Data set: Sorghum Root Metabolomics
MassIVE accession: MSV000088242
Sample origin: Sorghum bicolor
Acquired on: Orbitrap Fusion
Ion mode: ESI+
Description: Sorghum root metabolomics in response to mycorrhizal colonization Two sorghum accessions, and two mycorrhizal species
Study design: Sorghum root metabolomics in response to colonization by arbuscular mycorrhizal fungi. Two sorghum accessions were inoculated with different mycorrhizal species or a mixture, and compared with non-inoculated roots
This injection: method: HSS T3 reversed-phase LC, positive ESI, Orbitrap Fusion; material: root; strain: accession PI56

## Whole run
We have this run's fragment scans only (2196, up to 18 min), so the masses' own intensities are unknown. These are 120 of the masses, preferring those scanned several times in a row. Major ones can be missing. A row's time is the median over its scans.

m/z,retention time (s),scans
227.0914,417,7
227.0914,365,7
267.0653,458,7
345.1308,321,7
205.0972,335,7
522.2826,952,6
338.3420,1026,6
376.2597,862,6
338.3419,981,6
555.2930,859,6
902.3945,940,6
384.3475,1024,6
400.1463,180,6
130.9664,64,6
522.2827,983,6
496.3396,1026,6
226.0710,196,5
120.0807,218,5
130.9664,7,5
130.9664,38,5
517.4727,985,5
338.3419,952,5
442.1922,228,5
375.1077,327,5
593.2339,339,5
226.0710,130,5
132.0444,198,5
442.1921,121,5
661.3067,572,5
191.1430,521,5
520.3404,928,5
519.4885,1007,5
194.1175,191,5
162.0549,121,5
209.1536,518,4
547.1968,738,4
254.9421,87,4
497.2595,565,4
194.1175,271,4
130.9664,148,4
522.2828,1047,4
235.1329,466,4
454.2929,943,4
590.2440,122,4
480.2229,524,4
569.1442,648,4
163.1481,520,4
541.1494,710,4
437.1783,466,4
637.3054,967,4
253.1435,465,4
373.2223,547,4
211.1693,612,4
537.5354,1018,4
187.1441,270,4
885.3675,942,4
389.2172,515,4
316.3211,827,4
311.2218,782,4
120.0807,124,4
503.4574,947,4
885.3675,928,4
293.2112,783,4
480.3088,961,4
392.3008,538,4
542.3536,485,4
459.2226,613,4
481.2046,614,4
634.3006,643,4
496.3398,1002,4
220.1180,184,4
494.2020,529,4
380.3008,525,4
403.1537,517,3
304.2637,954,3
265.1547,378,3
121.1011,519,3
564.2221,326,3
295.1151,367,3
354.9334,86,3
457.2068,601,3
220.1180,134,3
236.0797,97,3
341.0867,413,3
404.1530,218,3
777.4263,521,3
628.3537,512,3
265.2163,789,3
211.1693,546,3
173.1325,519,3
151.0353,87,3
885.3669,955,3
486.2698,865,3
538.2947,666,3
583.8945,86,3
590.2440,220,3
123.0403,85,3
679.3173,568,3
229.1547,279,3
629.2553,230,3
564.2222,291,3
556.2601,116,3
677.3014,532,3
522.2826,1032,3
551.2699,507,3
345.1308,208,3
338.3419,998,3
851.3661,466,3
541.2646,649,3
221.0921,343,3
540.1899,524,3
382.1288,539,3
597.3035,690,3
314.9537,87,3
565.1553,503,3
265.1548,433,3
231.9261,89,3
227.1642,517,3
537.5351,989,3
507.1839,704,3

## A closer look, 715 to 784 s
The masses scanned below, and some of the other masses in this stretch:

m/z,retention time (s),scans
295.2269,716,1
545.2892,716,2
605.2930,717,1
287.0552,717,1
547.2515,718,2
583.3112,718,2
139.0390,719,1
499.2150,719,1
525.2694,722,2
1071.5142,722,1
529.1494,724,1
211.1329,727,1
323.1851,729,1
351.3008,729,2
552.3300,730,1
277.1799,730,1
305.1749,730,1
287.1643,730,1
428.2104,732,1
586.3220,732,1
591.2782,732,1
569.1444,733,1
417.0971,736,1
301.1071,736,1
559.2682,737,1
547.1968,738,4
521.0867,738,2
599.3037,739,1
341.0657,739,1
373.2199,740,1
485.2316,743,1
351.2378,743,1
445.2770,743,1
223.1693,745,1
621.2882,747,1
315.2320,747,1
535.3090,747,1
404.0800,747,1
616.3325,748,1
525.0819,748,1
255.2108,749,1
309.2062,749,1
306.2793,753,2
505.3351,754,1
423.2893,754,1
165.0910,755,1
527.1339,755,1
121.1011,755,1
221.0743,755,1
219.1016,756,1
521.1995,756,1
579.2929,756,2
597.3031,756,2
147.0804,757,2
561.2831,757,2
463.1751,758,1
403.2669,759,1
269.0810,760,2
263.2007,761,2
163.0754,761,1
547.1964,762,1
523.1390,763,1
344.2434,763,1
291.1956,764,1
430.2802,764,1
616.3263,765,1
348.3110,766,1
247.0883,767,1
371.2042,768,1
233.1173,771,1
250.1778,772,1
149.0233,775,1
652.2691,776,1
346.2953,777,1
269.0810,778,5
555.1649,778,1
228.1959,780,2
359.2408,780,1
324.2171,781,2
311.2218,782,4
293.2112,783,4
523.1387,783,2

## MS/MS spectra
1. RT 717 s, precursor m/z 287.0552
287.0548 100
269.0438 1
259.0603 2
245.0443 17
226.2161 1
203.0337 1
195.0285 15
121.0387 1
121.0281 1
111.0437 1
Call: Ion formula C15H11O6+; adduct and structure open. Estimated probability 1.00.
Annotated peaks:
- 287.0548: precursor
- 269.0438: C15H9O5+ (H2O lost)
- 245.0443: C13H9O5+ (C2H2O lost)
- 203.0337: C11H7O4+ (C4H4O2 lost)
- 195.0285: C9H7O5+ (C6H4O lost)
- 121.0281: C7H5O2+

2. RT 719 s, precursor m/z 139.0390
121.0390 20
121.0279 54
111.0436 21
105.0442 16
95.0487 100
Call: Ion C7H7O3+, likely [M+H]+ of C7H6O3; structure open. Estimated probability 1.00. Class: Benzene and substituted derivatives.
Annotated peaks:
- 121.0279: C7H5O2+ (H2O lost)
- 111.0436: C6H7O2+ (CO lost)
- 95.0487: C6H7O+ (CO2 lost)
Candidates for C7H6O3 [M+H]+, with the chance of each:
- 4-Hydroxybenzoic acid, O=C(O)c1ccc(O)cc1 (23%)
- 3-hydroxybenzoic acid, O=C(O)c1cccc(O)c1 (12%)
- Salicylic acid, O=C(O)c1ccccc1O (3%)
- not listed (62%)

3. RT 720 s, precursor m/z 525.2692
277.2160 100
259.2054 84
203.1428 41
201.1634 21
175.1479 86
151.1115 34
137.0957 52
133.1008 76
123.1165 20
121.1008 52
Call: Ion formula C27H41O10+; adduct and structure open. Estimated probability 0.92.
Annotated peaks:
- 277.2160: C18H29O2+
- 259.2054: C18H27O+
- 203.1428: C14H19O+
- 201.1634: C15H21+
- 175.1479: C13H19+
- 151.1115: C10H15O+
- 137.0957: C9H13O+
- 133.1008: C10H13+
- 123.1165: C9H15+
- 121.1008: C9H13+

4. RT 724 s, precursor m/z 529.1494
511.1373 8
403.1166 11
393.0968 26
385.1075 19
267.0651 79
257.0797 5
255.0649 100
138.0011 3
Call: Ion C30H25O9+, likely [M+H]+ of C30H24O9; structure open. Estimated probability 0.96.
Annotated peaks:
- 511.1373: C30H23O8+ (H2O lost)
- 403.1166: C24H19O6+
- 267.0651: C16H11O4+
- 257.0797: C15H13O4+
- 255.0649: C15H11O4+
Candidates for C30H24O9 [M+H]+, with the chance of each:
- Mahuannin D, Oc1ccc(C2Oc3c(c(O)cc4c3C3CC(c5ccc(O)cc5)(Oc5cc(O)cc(O)c53)O4)CC2O)cc1 (26%)
- Oc1ccc(C2Oc3c(cc(O)c4c3C3CC(c5ccc(O)cc5)(Oc5cc(O)cc(O)c53)O4)CC2O)cc1 (in silico) (6%)
- not listed (68%)

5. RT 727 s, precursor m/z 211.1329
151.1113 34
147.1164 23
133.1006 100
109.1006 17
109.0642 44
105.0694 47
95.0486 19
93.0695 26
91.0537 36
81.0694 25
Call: Neutral formula C12H18O3 ([M+H]+); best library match Jasmonic acid, SMILES CCC=CCC1C(=O)CCC1CC(=O)O.
Annotated peaks:
- 151.1113: C10H15O+ (C2H4O2 lost)
- 147.1164: C11H15+ (CH2O2 + H2O lost)
- 133.1006: C10H13+ (C2H6O3 lost)
- 109.1006: C8H13+
- 109.0642: C7H9O+
- 105.0694: C8H9+
- 95.0486: C6H7O+
- 93.0695: C7H9+
- 91.0537: C7H7+
- 81.0694: C6H9+

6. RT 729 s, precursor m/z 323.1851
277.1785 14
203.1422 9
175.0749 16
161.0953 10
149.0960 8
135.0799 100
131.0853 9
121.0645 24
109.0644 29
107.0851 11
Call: Ion C18H27O5+, likely [M+H]+ of C18H26O5; structure open. Estimated probability 0.82.
Annotated peaks:
- 277.1785: C17H25O3+ (CH2O2 lost)
- 203.1422: C14H19O+
- 175.0749: C11H11O2+
- 161.0953: C11H13O+
- 149.0960: C10H13O+
- 135.0799: C9H11O+
- 131.0853: C10H11+
- 121.0645: C8H9O+
- 109.0644: C7H9O+
- 107.0851: C8H11+

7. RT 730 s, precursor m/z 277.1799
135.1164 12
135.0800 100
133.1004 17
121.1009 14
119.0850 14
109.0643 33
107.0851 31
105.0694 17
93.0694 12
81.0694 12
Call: Ion formula C17H25O3+; adduct and structure open. Estimated probability 1.00.
Annotated peaks:
- 135.1164: C10H15+
- 135.0800: C9H11O+
- 133.1004: C10H13+
- 121.1009: C9H13+
- 119.0850: C9H11+
- 109.0643: C7H9O+
- 107.0851: C8H11+
- 105.0694: C8H9+
- 93.0694: C7H9+
- 81.0694: C6H9+

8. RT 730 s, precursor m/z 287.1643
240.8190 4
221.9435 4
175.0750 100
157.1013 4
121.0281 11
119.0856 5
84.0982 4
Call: Ion formula C18H23O3+; adduct and structure open. Estimated probability 0.93.
Annotated peaks:
- 175.0750: C11H11O2+
- 121.0281: C7H5O2+
- 119.0856: C9H11+

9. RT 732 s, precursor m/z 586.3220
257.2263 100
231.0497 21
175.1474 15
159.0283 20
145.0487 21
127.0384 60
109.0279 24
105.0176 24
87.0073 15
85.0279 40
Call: Ion C29H48NO11+, likely [M+NH4]+ of C29H44O11; structure open. Estimated probability 0.97.
Annotated peaks:
- 257.2263: C19H29+
- 231.0497: C9H11O7+
- 175.1474: C13H19+
- 159.0283: C6H7O5+
- 145.0487: C6H9O4+
- 127.0384: C6H7O3+
- 109.0279: C6H5O2+
- 105.0176: C3H5O4+
- 87.0073: C3H3O3+
- 85.0279: C4H5O2+

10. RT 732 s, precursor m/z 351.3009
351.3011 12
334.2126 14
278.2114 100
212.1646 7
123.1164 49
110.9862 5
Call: Ion C21H39N2O2+, likely [M+H]+ of C21H38N2O2; structure open. Estimated probability 0.94.
Annotated peaks:
- 351.3011: precursor
- 278.2114: C17H28NO2+ (C4H11N lost)
- 212.1646: C12H22NO2+
- 123.1164: C9H15+
Candidates for C21H38N2O2 [M+H]+, with the chance of each:
- CCCCCCCCC1CC(=O)N(C2CC(C)(C)NC(C)(C)C2)C1=O (23%)
- CCC1C(=O)N(C2CC(C)(C)NC(C)(C)C2)C(=O)C1C(C)(CC)CC (5%)
- CCC(C)(C)CC1C(=O)N(C2CC(C)(C)NC(C)(C)C2)C(=O)C1(C)C (4%)
- not listed (68%)

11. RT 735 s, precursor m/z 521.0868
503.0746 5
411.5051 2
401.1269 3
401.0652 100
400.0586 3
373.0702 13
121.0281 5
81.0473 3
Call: Ion formula probably C30H17O9+. Estimated probability 0.74.
Annotated peaks:
- 401.0652: C23H13O7+
- 373.0702: C22H13O6+
- 121.0281: C7H5O2+

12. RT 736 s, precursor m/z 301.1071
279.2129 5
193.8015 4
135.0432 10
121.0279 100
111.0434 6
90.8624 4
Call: Ion C17H17O5+, likely [M+H]+ of C17H16O5; structure open. Estimated probability 0.82.
Annotated peaks:
- 135.0432: C8H7O2+
- 121.0279: C7H5O2+
- 111.0434: C6H7O2+

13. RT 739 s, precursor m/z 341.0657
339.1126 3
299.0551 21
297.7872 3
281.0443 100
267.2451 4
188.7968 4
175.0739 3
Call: Ion formula C18H13O7+; adduct and structure open. Estimated probability 0.98.
Annotated peaks:
- 281.0443: C16H9O5+ (C2H4O2 lost)

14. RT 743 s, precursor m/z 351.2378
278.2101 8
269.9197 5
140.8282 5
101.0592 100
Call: Ion formula probably C17H35O7+. Estimated probability 0.88.
Annotated peaks:
- 101.0592: C5H9O2+

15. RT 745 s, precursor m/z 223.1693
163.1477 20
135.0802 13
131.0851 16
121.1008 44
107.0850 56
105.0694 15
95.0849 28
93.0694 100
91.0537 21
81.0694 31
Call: Ion C14H23O2+, likely [M+H]+ of C14H22O2; structure open. Estimated probability 0.84.
Annotated peaks:
- 163.1477: C12H19+ (C2H4O2 lost)
- 135.0802: C9H11O+ (C5H12O lost)
- 121.1008: C9H13+
- 107.0850: C8H11+
- 105.0694: C8H9+
- 95.0849: C7H11+
- 93.0694: C7H9+
- 91.0537: C7H7+
- 81.0694: C6H9+

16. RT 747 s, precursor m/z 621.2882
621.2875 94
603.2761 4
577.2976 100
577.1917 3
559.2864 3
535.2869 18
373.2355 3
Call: Ion C30H46NaO12+, likely [M+Na]+ of C30H46O12; structure open. Estimated probability 0.95.
Annotated peaks:
- 621.2875: precursor
- 577.2976: C29H46NaO10+ (CO2 lost)
- 535.2869: C27H44NaO9+ (C3H2O3 lost)

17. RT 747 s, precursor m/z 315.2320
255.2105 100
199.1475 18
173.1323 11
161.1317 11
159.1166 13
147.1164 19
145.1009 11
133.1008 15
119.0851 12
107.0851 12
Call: Ion formula C21H31O2+; adduct and structure open. Estimated probability 1.00.
Annotated peaks:
- 255.2105: C19H27+ (C2H4O2 lost)
- 199.1475: C15H19+
- 173.1323: C13H17+
- 161.1317: C12H17+
- 159.1166: C12H15+
- 147.1164: C11H15+
- 145.1009: C11H13+
- 133.1008: C10H13+
- 119.0851: C9H11+
- 107.0851: C8H11+

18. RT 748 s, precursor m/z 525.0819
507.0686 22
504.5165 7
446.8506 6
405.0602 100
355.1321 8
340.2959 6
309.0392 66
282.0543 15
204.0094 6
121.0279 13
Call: Ion C29H17O10+, likely [M+H]+ of C29H16O10; structure open. Estimated probability 0.93.
Annotated peaks:
- 507.0686: C29H15O9+ (H2O lost)
- 405.0602: C22H13O8+
- 309.0392: C17H9O6+
- 121.0279: C7H5O2+
Candidates for C29H16O10 [M+H]+, with the chance of each:
- Cc1cc(O)c2c(c1)C(=O)c1c(c(O)cc(O)c1-c1c(O)cc(O)c3c1C(=O)c1cccc(O)c1C3=O)C2=O (in silico) (10%)
- Cc1cc(O)c2c(c1)C(=O)c1cc(O)c(-c3c(O)cc4c(c3O)C(=O)c3c(O)cccc3C4=O)c(O)c1C2=O (in silico) (8%)
- not listed (82%)

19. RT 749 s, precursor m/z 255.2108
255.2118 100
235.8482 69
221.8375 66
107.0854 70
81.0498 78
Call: Ion formula C19H27+; adduct and structure open. A better scan would help confirm this.

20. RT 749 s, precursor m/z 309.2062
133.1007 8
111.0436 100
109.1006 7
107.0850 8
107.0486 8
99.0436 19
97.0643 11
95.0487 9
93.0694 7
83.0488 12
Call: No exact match. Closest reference: FA 18:3;O2 ([M+H-H2O]+ 293.2111), shifted by +15.9949 (+O). (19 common, 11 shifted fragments) That gives C18H29O4+. Treat the relationship as a lead only.
Annotated peaks:
- 133.1007: C10H13+
- 111.0436: C6H7O2+
- 109.1006: C8H13+
- 107.0850: C8H11+
- 107.0486: C7H7O+
- 99.0436: C5H7O2+
- 97.0643: C6H9O+
- 95.0487: C6H7O+
- 93.0694: C7H9+
- 83.0488: C5H7O+

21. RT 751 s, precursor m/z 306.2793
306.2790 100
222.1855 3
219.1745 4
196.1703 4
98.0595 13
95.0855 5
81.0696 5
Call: Ion C20H36NO+, likely [M+H]+ of C20H35NO; structure open. Estimated probability 0.95.
Annotated peaks:
- 306.2790: precursor
- 222.1855: C14H24NO+ (C6H12 lost)
- 219.1745: C15H23O+ (C5H13N lost)
- 98.0595: C5H8NO+
- 95.0855: C7H11+
- 81.0696: C6H9+

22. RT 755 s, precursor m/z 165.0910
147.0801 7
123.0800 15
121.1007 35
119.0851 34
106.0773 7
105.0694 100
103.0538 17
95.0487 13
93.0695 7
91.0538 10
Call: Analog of 6-Methylcoumarin (Cc1ccc2oc(=O)ccc2c1); mass difference +4.0313, +H4. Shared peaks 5, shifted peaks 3. Formula C10H12O2, [M+H]+. Likely change: four more hydrogens. The link is tentative.
Annotated peaks:
- 121.1007: C9H13+ (CO2 lost)
- 119.0851: C9H11+ (CH2O2 lost)
- 105.0694: C8H9+ (C2H4O2 lost)
- 103.0538: C8H7+ (C2H6O2 lost)
- 95.0487: C6H7O+ (C4H6O lost)
- 91.0538: C7H7+ (C3H6O2 lost)

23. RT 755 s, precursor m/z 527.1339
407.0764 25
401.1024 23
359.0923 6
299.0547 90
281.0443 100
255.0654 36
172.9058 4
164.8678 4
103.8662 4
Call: Ion C30H23O9+, likely [M+H]+ of C30H22O9; structure open. Estimated probability 0.91. Class: 2-arylbenzofuran flavonoids.
Annotated peaks:
- 299.0547: C16H11O6+
- 281.0443: C16H9O5+
Candidates for C30H22O9 [M+H]+, with the chance of each:
- Daphnodorin A, O=C(c1c(O)cc(O)cc1O)c1c(-c2ccc(O)cc2)oc2cc(O)c3c(c12)OC(c1ccc(O)cc1)CC3 (48%)
- not listed (52%)

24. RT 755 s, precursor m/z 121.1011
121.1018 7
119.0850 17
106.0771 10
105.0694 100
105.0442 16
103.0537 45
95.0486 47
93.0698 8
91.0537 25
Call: Ion formula C9H13+; adduct and structure open. Estimated probability 0.99.
Annotated peaks:
- 121.1018: precursor
- 105.0694: C8H9+ (CH4 lost)
- 93.0698: C7H9+ (C2H4 lost)
- 91.0537: C7H7+ (C2H6 lost)

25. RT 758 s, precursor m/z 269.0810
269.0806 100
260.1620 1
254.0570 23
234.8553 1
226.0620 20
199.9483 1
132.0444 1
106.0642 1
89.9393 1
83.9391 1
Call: Ion C16H13O4+, likely [M+H]+ of C16H12O4; structure open. Estimated probability 0.96.
Annotated peaks:
- 269.0806: precursor
- 254.0570: C15H10O4+•
- 226.0620: C14H10O3+•
Candidates for C16H12O4 [M+H]+, with the chance of each:
- Tectochrysin, COc1cc(O)c2c(=O)cc(-c3ccccc3)oc2c1 (14%)
- not listed (86%)

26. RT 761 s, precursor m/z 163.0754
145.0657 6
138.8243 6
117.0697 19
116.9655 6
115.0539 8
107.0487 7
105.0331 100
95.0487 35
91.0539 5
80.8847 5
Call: Ion formula C10H11O2+; adduct and structure open. Estimated probability 1.00.
Annotated peaks:
- 117.0697: C9H9+ (CH2O2 lost)
- 115.0539: C9H7+ (CH4O2 lost)
- 107.0487: C7H7O+ (C3H4O lost)
- 105.0331: C7H5O+ (C3H6O lost)
- 95.0487: C6H7O+ (C4H4O lost)
- 91.0539: C7H7+ (C3H4O2 lost)
Candidates for C10H10O2 [M+H]+, with the chance of each:
- Allyl benzoate, C=CCOC(=O)c1ccccc1 (48%)
- Benzoylacetone, CC(=O)CC(=O)c1ccccc1 (17%)
- not listed (35%)

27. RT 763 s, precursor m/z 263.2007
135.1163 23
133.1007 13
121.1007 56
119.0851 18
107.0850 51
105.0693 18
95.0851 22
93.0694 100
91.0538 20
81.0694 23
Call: Ion formula C17H27O2+; adduct and structure open. Estimated probability 1.00.
Annotated peaks:
- 135.1163: C10H15+
- 133.1007: C10H13+
- 121.1007: C9H13+
- 119.0851: C9H11+
- 107.0850: C8H11+
- 105.0693: C8H9+
- 95.0851: C7H11+
- 93.0694: C7H9+
- 91.0538: C7H7+
- 81.0694: C6H9+

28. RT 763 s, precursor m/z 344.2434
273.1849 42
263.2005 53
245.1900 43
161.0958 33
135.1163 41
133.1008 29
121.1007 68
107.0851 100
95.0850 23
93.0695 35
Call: Ion C18H34NO5+, likely [M+NH4]+ of C18H30O5; structure open. Estimated probability 0.97.
Annotated peaks:
- 273.1849: C18H25O2+
- 263.2005: C17H27O2+
- 245.1900: C17H25O+
- 161.0958: C11H13O+
- 135.1163: C10H15+
- 133.1008: C10H13+
- 121.1007: C9H13+
- 107.0851: C8H11+
- 95.0850: C7H11+
- 93.0695: C7H9+

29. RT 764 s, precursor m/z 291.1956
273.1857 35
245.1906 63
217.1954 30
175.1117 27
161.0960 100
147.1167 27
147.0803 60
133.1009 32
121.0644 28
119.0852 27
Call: Appears at about the same time as scan 28, and together they fit one molecule, C18H30O5, as [M+NH4]+ there and [M+H-2H2O]+ here. So this ion is probably C18H27O3+.
Annotated peaks:
- 175.1117: C12H15O+
- 161.0960: C11H13O+
- 147.1167: C11H15+
- 147.0803: C10H11O+
- 133.1009: C10H13+
- 121.0644: C8H9O+
- 119.0852: C9H11+
Candidates, with the chance of each:
- CCC=CC=C1C(=O)C=CC1CCCCCCCC(=O)O as [M+H]+ (9%)
- 16-J1-PhytoP, CCC(O)C=CC1C(=O)C=CC1CCCCCCCC(=O)O as [M+H-H2O]+ (4%)
- not listed (87%)

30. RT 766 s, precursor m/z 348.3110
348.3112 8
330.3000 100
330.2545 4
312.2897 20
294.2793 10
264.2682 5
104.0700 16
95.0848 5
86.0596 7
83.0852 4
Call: Ion C19H42NO4+, likely [M+H]+ of C19H41NO4; structure open. Estimated probability 0.97.
Annotated peaks:
- 348.3112: precursor
- 330.3000: C19H40NO3+ (H2O lost)
- 264.2682: C18H34N+
- 104.0700: C4H10NO2+
- 95.0848: C7H11+
- 86.0596: C4H8NO+

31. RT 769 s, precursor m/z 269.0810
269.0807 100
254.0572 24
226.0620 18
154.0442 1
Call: Ion C16H13O4+, likely [M+H]+ of C16H12O4; structure open. Estimated probability 0.90.
Annotated peaks:
- 269.0807: precursor
- 254.0572: C15H10O4+•
- 226.0620: C14H10O3+•
Candidates for C16H12O4 [M+H]+, with the chance of each:
- Tectochrysin, COc1cc(O)c2c(=O)cc(-c3ccccc3)oc2c1 (27%)
- not listed (73%)

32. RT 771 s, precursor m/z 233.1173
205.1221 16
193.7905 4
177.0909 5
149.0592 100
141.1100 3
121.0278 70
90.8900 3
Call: Ion formula C14H17O3+; adduct and structure open. Estimated probability 1.00.
Annotated peaks:
- 205.1221: C13H17O2+ (CO lost)
- 177.0909: C11H13O2+ (C3H4O lost)
- 149.0592: C9H9O2+ (C5H8O lost)
- 121.0278: C7H5O2+

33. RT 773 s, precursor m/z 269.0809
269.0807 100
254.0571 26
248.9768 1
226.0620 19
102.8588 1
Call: Ion C16H13O4+, likely [M+H]+ of C16H12O4; structure open. Estimated probability 0.92.
Annotated peaks:
- 269.0807: precursor
- 254.0571: C15H10O4+•
- 226.0620: C14H10O3+•
Candidates for C16H12O4 [M+H]+, with the chance of each:
- Tectochrysin, COc1cc(O)c2c(=O)cc(-c3ccccc3)oc2c1 (12%)
- Trigraecum, COc1cc2c(=O)cc(-c3ccccc3)oc2cc1O (5%)
- not listed (83%)

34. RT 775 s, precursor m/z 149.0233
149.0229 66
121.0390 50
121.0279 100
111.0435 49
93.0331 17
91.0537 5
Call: Ion formula C8H5O3+; adduct and structure open. Estimated probability 1.00.
Annotated peaks:
- 149.0229: precursor
- 121.0279: C7H5O2+ (CO lost)
- 93.0331: C6H5O+ (C2O2 lost)

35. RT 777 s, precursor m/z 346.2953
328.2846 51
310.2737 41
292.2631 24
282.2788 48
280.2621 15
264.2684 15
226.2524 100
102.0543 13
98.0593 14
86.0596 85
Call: Ion C19H40NO4+, likely [M+H]+ of C19H39NO4; structure open. Estimated probability 0.97.
Annotated peaks:
- 310.2737: C19H36NO2+ (2 H2O lost)
- 292.2631: C19H34NO+ (3 H2O lost)
- 282.2788: C18H36NO+ (CH2O2 + H2O lost)
- 280.2621: C18H34NO+
- 264.2684: C18H34N+
- 226.2524: C15H32N+
- 102.0543: C4H8NO2+
- 98.0593: C5H8NO+
- 86.0596: C4H8NO+
Candidates for C19H39NO4 [M+H]+, with the chance of each:
- CCCCCCCCCCCCCC(O)C1NC(CO)C(O)C1O (41%)
- 2-(hydroxymethyl)-1-tridecylpiperidine-3,4,5-triol, CCCCCCCCCCCCCN1CC(O)C(O)C(O)C1CO (5%)
- batzellaside C, CCCCCCCCCCCC(O)CC1CC(O)C(O)C(CO)N1 (4%)
- CCCCCCCCCCCCC(O)C1C(O)C(O)C(CO)N1C (in silico) (3%)
- not listed (47%)

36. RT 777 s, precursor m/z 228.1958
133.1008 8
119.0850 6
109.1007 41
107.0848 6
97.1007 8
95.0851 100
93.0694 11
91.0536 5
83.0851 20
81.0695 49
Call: Ion formula C13H26NO2+; adduct and structure open. Estimated probability 1.00.
Annotated peaks:
- 133.1008: C10H13+
- 119.0850: C9H11+
- 109.1007: C8H13+
- 107.0848: C8H11+
- 97.1007: C7H13+
- 95.0851: C7H11+
- 93.0694: C7H9+
- 91.0536: C7H7+
- 83.0851: C6H11+
- 81.0695: C6H9+

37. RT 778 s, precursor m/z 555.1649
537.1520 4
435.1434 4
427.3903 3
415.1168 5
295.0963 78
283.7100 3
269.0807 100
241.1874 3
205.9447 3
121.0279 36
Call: Ion C32H27O9+; neutral C32H26O9, RDBE 20; structure open.
Annotated peaks:
- 435.1434: C25H23O7+
- 415.1168: C25H19O6+
- 295.0963: C18H15O4+
- 269.0807: C16H13O4+
- 121.0279: C7H5O2+

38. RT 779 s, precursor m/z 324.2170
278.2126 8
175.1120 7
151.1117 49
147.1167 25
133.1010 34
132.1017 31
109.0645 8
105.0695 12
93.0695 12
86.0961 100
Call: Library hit: JA-L-Ile; C18H29NO4; [M+H]+; CCC=CCC1C(=O)CCC1CC(=O)NC(C(=O)O)C(C)CC. Regioisomers cannot be ruled out by MS2.
Annotated peaks:
- 175.1120: C12H15O+
- 151.1117: C10H15O+
- 147.1167: C11H15+
- 133.1010: C10H13+
- 132.1017: C6H14NO2+
- 109.0645: C7H9O+
- 105.0695: C8H9+
- 93.0695: C7H9+
- 86.0961: C5H12N+

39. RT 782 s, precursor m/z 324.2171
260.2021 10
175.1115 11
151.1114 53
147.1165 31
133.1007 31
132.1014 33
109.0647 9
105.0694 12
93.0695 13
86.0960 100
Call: C18H29NO4, [M+H]+: JA-L-Ile or an isomer (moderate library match). CCC=CCC1C(=O)CCC1CC(=O)NC(C(=O)O)C(C)CC.
Annotated peaks:
- 175.1115: C12H15O+
- 151.1114: C10H15O+
- 147.1165: C11H15+
- 133.1007: C10H13+
- 132.1014: C6H14NO2+
- 109.0647: C7H9O+
- 105.0694: C8H9+
- 93.0695: C7H9+
- 86.0960: C5H12N+

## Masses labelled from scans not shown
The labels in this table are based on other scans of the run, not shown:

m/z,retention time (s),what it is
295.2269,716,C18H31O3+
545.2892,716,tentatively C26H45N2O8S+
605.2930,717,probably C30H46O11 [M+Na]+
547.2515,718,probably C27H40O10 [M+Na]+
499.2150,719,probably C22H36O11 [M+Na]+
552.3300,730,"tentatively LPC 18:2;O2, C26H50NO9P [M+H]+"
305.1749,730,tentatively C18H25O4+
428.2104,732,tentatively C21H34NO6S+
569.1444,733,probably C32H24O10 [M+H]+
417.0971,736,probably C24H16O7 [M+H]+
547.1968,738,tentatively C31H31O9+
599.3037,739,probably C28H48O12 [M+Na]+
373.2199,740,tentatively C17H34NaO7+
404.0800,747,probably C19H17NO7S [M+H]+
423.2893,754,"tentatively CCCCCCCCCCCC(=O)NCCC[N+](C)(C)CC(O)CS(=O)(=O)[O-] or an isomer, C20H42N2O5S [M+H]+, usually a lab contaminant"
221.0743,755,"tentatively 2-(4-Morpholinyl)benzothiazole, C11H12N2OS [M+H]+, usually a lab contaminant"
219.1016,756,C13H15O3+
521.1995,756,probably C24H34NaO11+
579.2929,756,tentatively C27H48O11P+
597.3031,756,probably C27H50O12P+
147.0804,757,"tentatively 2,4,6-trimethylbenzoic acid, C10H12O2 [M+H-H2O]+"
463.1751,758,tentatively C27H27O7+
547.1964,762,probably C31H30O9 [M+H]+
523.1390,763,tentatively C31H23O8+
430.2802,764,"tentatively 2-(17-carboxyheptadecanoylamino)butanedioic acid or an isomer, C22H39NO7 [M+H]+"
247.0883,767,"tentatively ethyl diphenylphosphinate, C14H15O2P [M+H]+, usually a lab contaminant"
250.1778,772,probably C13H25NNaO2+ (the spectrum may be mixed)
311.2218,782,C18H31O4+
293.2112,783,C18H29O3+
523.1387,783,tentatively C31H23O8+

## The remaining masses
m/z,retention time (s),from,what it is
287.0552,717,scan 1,C15H11O6+
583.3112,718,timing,probably [M+H]+ of the molecule that gives 605.2930 (C30H46O11)
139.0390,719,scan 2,probably C7H6O3 [M+H]+
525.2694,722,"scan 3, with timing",probably [M+H]+ of the molecule that gives 547.2515 (C27H40O10)
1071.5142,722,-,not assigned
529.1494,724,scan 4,probably C30H24O9 [M+H]+
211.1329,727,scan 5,"putatively Jasmonic acid, C12H18O3 [M+H]+"
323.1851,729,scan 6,probably C18H26O5 [M+H]+
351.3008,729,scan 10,probably C21H38N2O2 [M+H]+
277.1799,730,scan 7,C17H25O3+
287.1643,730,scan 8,C18H23O3+
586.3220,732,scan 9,probably C29H44O11 [M+NH4]+
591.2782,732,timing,probably [M+Na]+ of the molecule that gives 586.3220 (C29H44O11)
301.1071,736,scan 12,probably C17H16O5 [M+H]+
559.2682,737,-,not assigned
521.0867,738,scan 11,tentatively C30H17O9+
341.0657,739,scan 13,C18H13O7+
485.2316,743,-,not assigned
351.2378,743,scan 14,tentatively C17H35O7+
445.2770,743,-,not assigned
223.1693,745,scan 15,probably C14H22O2 [M+H]+
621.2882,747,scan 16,probably C30H46O12 [M+Na]+
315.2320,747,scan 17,C21H31O2+
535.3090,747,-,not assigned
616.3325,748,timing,probably [M+NH4]+ of the molecule that gives 621.2882 (C30H46O12)
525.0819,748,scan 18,probably C29H16O10 [M+H]+
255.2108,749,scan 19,probably C19H27+
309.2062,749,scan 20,C18H29O4+
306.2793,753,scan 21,probably C20H35NO [M+H]+
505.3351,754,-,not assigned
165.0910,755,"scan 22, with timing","probably [M+H]+ of the molecule that gives 147.0804 (tentatively 2,4,6-trimethylbenzoic acid)"
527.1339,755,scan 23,probably C30H22O9 [M+H]+
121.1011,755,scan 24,C9H13+
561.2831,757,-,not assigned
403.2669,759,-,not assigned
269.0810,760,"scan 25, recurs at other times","probably C16H12O4 [M+H]+ (perhaps background, or a peak's tail)"
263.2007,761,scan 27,C17H27O2+
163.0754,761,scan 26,C10H11O2+
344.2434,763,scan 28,probably C18H30O5 [M+NH4]+
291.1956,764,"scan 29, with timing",probably [M+H-2H2O]+ of the molecule that gives 344.2434 (C18H30O5)
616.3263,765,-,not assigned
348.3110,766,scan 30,probably C19H41NO4 [M+H]+
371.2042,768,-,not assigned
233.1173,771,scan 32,C14H17O3+
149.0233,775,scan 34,C8H5O3+
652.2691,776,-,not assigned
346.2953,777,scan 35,probably C19H39NO4 [M+H]+
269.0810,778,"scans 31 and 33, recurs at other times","probably C16H12O4 [M+H]+ (perhaps background, or a peak's tail)"
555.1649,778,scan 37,C32H27O9+
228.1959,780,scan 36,C13H26NO2+
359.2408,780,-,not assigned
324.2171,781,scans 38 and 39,"putatively JA-L-Ile or an isomer, C18H29NO4 [M+H]+"

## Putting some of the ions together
- At 717 s, 2 masses probably come from one molecule, C30H46O11: 605.2930 [M+Na]+ and 583.3112 [M+H]+.
- At 718 s, 2 masses probably come from one molecule, C27H40O10: 547.2515 [M+Na]+ and 525.2694 [M+H]+.
- At 732 s, 2 masses probably come from one molecule, C29H44O11: 586.3220 [M+NH4]+ and 591.2782 [M+Na]+.
- At 747 s, 2 masses probably come from one molecule, C30H46O12: 621.2882 [M+Na]+ and 616.3325 [M+NH4]+.
- At 757 s, 2 masses probably come from one molecule, tentatively 2,4,6-trimethylbenzoic acid (C10H12O2): 147.0804 [M+H-H2O]+ and 165.0910 [M+H]+.
- At 763 s, 2 masses probably come from one molecule, C18H30O5: 344.2434 [M+NH4]+ and 291.1956 [M+H-2H2O]+.